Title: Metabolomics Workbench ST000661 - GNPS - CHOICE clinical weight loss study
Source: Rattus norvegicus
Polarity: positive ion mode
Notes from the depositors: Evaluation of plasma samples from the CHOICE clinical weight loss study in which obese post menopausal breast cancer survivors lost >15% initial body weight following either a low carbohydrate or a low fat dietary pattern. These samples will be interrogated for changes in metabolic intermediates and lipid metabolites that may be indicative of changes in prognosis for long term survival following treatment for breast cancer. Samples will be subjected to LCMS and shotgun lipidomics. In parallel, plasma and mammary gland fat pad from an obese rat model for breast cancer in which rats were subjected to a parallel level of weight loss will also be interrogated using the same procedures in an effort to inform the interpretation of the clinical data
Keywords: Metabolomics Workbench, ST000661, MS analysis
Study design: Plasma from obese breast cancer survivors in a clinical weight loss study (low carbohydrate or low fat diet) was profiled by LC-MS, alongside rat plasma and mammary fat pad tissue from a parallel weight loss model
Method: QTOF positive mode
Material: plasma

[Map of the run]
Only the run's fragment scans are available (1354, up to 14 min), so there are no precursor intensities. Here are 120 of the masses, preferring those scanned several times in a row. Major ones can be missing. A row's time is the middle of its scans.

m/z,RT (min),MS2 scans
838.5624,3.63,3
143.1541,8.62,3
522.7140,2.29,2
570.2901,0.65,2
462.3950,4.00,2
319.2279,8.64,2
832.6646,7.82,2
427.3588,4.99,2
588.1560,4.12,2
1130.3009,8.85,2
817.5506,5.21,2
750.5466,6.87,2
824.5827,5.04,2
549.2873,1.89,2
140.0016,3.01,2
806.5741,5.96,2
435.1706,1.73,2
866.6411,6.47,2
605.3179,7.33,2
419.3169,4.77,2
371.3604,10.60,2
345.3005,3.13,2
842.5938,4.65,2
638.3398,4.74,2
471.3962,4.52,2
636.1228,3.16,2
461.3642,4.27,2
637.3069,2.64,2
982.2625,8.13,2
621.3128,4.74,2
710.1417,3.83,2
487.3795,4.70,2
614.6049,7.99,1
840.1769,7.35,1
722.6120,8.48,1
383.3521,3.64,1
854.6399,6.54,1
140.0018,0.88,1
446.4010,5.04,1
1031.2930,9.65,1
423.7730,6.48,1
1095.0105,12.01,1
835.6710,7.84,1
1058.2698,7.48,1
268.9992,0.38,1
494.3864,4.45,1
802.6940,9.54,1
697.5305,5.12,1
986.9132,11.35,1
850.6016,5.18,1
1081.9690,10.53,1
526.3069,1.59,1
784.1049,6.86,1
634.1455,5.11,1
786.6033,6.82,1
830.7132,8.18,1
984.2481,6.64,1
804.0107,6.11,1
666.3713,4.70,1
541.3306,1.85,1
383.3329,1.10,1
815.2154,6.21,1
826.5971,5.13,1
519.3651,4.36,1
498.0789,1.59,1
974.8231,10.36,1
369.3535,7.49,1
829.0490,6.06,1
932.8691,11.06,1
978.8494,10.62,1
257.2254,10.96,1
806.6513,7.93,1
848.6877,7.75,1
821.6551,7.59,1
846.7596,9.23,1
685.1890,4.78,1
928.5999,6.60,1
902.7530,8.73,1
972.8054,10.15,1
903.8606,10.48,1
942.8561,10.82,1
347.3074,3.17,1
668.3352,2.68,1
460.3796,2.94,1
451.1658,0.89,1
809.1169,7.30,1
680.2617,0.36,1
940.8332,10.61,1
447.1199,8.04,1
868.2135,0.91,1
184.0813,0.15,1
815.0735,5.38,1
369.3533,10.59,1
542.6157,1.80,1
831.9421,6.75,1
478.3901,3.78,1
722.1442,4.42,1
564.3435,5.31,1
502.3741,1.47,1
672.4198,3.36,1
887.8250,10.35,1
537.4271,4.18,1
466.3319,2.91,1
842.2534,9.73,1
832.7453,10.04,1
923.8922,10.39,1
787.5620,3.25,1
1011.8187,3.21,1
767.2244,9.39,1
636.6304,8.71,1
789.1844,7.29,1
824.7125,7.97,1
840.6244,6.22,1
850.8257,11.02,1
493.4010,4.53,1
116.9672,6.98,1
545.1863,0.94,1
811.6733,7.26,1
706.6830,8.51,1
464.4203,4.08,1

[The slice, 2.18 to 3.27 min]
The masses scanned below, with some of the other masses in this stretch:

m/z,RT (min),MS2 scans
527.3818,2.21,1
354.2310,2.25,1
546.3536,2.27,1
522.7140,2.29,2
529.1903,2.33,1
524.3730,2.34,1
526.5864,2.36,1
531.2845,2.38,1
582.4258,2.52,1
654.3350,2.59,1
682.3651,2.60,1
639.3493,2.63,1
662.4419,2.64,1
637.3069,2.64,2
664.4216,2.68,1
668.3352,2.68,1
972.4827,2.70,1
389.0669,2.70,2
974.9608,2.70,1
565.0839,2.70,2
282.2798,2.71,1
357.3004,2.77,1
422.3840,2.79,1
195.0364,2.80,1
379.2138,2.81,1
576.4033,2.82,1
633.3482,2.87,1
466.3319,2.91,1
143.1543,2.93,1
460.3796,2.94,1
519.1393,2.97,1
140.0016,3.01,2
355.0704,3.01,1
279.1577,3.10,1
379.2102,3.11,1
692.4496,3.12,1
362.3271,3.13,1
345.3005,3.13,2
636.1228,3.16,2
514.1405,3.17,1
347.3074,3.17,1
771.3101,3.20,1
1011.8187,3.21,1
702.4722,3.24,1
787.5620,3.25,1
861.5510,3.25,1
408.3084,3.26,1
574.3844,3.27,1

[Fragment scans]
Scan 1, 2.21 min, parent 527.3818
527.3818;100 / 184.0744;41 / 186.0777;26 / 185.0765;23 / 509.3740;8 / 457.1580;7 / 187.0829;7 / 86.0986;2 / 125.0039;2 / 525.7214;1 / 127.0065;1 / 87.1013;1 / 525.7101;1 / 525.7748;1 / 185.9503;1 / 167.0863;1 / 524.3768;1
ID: Tentative formulas, best first: C25H56N2O7P+ 0.12. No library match.

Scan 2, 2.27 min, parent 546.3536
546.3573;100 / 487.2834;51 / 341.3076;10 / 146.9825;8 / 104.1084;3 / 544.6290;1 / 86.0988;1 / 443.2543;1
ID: Composition C26H54NNaO7P+; not identified further. Estimated probability 1.00.
Peaks: 546.3573 = precursor | 487.2834 = C23H45NaO7P+ (loss of C3H9N) | 341.3076 = C21H41O3+ | 146.9825 = C2H5NaO4P+ | 104.1084 = C5H14NO+

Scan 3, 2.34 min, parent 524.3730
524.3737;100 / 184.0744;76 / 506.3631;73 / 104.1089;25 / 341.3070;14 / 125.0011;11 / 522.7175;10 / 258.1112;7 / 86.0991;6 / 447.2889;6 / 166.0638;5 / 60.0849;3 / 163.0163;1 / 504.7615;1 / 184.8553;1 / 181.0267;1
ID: Composition C26H55NO7P+; not identified further. Estimated probability 1.00.
Peaks: 524.3737 = precursor | 506.3631 = C26H53NO6P+ (loss of H2O) | 447.2889 = C23H44O6P+ | 341.3070 = C21H41O3+ | 258.1112 = C8H21NO6P+ | 184.0744 = C5H15NO4P+ | 166.0638 = C5H13NO3P+ | 125.0011 = C2H6O4P+

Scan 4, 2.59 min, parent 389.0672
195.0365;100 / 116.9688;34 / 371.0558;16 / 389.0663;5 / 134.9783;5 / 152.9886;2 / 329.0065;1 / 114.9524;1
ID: Possibly a dimer of the ion at 195.0365. Precursor loses H2O to 371.0558. Formula: undetermined. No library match.

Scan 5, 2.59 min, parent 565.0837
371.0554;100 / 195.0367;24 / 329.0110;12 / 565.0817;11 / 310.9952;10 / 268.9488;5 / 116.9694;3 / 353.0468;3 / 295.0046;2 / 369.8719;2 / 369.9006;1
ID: Tentative formulas, best first: C16H27N2O16P2+ 0.13. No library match.

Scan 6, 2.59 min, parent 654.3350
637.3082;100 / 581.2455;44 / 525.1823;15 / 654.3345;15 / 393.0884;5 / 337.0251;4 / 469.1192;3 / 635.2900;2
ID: [M+NH4]+ of C33H50O8P2; best candidate, uncertain: CC(C)(C)c1ccc(OP2(=O)OCC3(CO2)COP(=O)(Oc2ccc(C(C)(C)C)cc2C(C)(C)C)OC3)c(C(C)(C)C)c1. Estimated probability 0.63.
Peaks: 654.3345 = precursor | 637.3082 = C33H51O8P2+ (loss of NH3) | 581.2455 = C29H43O8P2+ (loss of C4H11N) | 525.1823 = C25H35O8P2+ | 393.0884 = C15H23O8P2+
Chance of each structure for C33H50O8P2 [M+NH4]+: CC(C)(C)c1ccc(OP2(=O)OCC3(CO2)COP(=O)(Oc2ccc(C(C)(C)C)cc2C(C)(C)C)OC3)c(C(C)(C)C)c1: 63% | something else: 37%

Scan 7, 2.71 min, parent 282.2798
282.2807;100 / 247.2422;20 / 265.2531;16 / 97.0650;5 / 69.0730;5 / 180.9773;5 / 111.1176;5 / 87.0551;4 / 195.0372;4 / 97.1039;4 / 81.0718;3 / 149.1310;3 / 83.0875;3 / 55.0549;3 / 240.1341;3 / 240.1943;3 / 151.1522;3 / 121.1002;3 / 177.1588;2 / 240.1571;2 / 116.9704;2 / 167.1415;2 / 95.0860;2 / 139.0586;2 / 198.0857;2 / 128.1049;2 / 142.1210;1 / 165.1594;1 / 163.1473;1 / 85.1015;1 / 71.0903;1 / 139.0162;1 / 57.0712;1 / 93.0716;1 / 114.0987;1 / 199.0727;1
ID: Composition C18H36NO+; not identified further. Estimated probability 1.00.
Peaks: 282.2807 = precursor | 265.2531 = C18H33O+ (loss of NH3) | 247.2422 = C18H31+ (loss of H2O + NH3) | 111.1176 = C8H15+ | 97.0650 = C6H9O+ | 95.0860 = C7H11+ | 85.1015 = C6H13+ | 55.0549 = C4H7+

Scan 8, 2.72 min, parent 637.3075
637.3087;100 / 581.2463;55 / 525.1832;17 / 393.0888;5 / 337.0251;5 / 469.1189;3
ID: Appears at about the same time as scan 6, and the two masses fit one molecule, C33H50O8P2, as [M+NH4]+ there and [M+H]+ here. The ion is then C33H51O8P2+.
Peaks: 637.3087 = precursor | 581.2463 = C29H43O8P2+ (loss of C4H8) | 525.1832 = C25H35O8P2+ | 469.1189 = C21H27O8P2+ | 393.0888 = C15H23O8P2+

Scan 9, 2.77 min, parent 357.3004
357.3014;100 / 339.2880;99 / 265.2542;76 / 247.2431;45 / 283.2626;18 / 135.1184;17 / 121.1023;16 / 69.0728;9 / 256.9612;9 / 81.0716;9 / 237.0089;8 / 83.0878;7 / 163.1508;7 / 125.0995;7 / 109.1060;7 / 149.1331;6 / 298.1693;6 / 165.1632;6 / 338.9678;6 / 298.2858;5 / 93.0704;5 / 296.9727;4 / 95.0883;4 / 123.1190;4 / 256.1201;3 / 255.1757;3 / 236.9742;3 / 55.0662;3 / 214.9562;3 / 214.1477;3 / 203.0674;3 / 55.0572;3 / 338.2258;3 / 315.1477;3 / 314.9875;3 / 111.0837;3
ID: [M+H]+ of C21H40O4. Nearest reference: MG 18:1; the fit is partial.
Peaks: 357.3014 = precursor | 339.2880 = C21H39O3+ (loss of H2O) | 283.2626 = C18H35O2+ (loss of C3H6O2) | 265.2542 = C18H33O+ (loss of C3H8O3) | 247.2431 = C18H31+ | 165.1632 = C12H21+ | 149.1331 = C11H17+ | 121.1023 = C9H13+ | 93.0704 = C7H9+

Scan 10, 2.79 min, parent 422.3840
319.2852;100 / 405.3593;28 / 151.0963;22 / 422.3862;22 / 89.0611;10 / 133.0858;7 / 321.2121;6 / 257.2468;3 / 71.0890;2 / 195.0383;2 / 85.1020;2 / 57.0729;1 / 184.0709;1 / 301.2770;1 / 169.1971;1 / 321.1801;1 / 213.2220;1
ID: C23H52NO5+; most likely C23H48O5 as [M+NH4]+. No structure assigned. Estimated probability 0.97. Class: Organooxygen compounds.
Peaks: 422.3862 = precursor | 405.3593 = C23H49O5+ (loss of NH3) | 319.2852 = C18H39O4+ | 151.0963 = C6H15O4+

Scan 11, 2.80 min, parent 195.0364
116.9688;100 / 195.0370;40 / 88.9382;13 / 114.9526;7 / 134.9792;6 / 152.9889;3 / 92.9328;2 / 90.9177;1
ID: Likely inorganic or metal-containing ion. Estimated probability 0.80.

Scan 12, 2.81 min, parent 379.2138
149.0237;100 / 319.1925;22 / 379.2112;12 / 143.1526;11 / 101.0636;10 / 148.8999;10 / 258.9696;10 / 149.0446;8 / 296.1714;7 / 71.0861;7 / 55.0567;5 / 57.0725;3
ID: Ion formula probably C21H31O6+. Estimated probability 0.72.
Peaks: 379.2112 = precursor | 319.1925 = C19H27O4+ (loss of C2H4O2) | 149.0446 = C5H9O5+ | 149.0237 = C8H5O3+ | 71.0861 = C5H11+

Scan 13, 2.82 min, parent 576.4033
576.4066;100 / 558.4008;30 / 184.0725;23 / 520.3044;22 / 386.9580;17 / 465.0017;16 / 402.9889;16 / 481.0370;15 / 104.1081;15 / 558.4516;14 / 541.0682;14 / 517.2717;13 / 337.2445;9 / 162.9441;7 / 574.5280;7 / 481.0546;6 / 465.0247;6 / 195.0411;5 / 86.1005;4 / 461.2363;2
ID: Fragments are those of a lysophosphatidylcholine. Mass fits LPC 22:2, C30H58NO7P, as [M+H]+.
Peaks: 576.4066 = precursor | 195.0411 = C6H12O5P+ | 184.0725 = C5H15NO4P+ | 162.9441 = C3O6P+ | 104.1081 = C5H14NO+

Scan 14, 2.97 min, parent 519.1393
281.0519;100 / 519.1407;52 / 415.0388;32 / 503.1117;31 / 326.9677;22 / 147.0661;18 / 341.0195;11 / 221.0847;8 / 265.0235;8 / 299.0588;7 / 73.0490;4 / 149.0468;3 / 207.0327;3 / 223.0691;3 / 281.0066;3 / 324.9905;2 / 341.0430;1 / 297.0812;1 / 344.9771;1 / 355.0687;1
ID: Likely siloxane background ion. Estimated probability 0.95.

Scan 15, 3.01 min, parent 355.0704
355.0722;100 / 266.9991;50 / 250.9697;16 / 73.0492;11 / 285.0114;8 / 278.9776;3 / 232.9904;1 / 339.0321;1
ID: Likely siloxane background ion. Estimated probability 0.95.

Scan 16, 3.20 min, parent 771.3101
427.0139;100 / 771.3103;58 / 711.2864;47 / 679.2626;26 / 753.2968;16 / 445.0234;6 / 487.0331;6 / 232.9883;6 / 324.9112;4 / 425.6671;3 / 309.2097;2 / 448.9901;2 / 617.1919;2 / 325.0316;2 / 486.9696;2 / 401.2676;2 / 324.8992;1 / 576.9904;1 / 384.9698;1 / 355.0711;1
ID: Precursor loses H2O to 753.2968, C2H4O2 to 711.2864. Formula: undetermined. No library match.

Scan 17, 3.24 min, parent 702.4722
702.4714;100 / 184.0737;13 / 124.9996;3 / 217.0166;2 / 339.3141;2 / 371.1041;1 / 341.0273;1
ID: Likely the lipid PS O-31:3 (C37H68NO9P, [M+H]+). Estimated probability 0.81.
Peaks: 702.4714 = precursor | 184.0737 = C5H15NO4P+ | 124.9996 = C2H6O4P+

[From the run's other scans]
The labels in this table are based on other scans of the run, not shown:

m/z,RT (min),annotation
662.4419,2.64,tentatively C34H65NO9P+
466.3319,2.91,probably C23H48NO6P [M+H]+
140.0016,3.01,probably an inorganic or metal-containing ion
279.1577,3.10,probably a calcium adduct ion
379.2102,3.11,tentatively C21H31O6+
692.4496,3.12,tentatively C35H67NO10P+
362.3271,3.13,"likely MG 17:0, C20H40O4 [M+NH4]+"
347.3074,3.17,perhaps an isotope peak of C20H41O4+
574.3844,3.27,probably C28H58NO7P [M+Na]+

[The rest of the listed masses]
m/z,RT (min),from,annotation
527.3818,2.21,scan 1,unknown
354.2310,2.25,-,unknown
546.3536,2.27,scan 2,C26H54NNaO7P+
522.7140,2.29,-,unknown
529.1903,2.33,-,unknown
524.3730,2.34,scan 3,C26H55NO7P+
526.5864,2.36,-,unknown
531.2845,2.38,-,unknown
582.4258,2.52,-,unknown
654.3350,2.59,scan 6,"tentatively CC(C)(C)c1ccc(OP2(=O)OCC3(CO2)COP(=O)(Oc2ccc(C(C)(C)C)cc2C(C)(C)C)OC3)c(C(C)(C)C)c1, C33H50O8P2 [M+NH4]+, usually a lab contaminant"
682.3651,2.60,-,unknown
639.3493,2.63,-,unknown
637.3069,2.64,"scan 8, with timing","probably [M+H]+ of the molecule that gives 654.3350 (C33H50O8P2), usually a lab contaminant"
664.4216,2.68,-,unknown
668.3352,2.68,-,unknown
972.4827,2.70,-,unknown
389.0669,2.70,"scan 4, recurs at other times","unknown (perhaps background, or a peak's tail)"
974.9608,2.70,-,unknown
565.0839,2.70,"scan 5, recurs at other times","unknown (perhaps background, or a peak's tail)"
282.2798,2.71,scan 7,C18H36NO+
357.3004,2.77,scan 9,"tentatively MG 18:1 or an isomer, C21H40O4 [M+H]+"
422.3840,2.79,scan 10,probably C23H48O5 [M+NH4]+
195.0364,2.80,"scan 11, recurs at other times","probably an inorganic or metal-containing ion (perhaps background, or a peak's tail)"
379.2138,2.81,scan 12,tentatively C21H31O6+
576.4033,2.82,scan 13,"LPC 22:2, C30H58NO7P [M+H]+"
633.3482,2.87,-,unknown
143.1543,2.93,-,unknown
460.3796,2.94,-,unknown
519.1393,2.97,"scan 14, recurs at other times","probably a siloxane background ion (perhaps background, or a peak's tail)"
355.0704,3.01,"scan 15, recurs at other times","probably a siloxane background ion (perhaps background, or a peak's tail)"
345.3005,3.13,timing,probably [M+H]+ of the molecule that gives 362.3271 (likely MG 17:0)
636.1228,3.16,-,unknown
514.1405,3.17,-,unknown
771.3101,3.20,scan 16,unknown
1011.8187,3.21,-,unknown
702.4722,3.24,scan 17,"likely PS O-31:3, C37H68NO9P [M+H]+"
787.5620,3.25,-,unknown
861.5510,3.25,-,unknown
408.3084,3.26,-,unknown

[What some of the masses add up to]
- At 2.59 min, 2 masses probably come from one molecule, tentatively CC(C)(C)c1ccc(OP2(=O)OCC3(CO2)COP(=O)(Oc2ccc(C(C)(C)C)cc2C(C)(C)C)OC3)c(C(C)(C)C)c1 (C33H50O8P2), usually a lab contaminant: 654.3350 [M+NH4]+ and 637.3069 [M+H]+.
- At 3.13 min, 2 masses probably come from one molecule, likely MG 17:0 (C20H40O4): 362.3271 [M+NH4]+ and 345.3005 [M+H]+.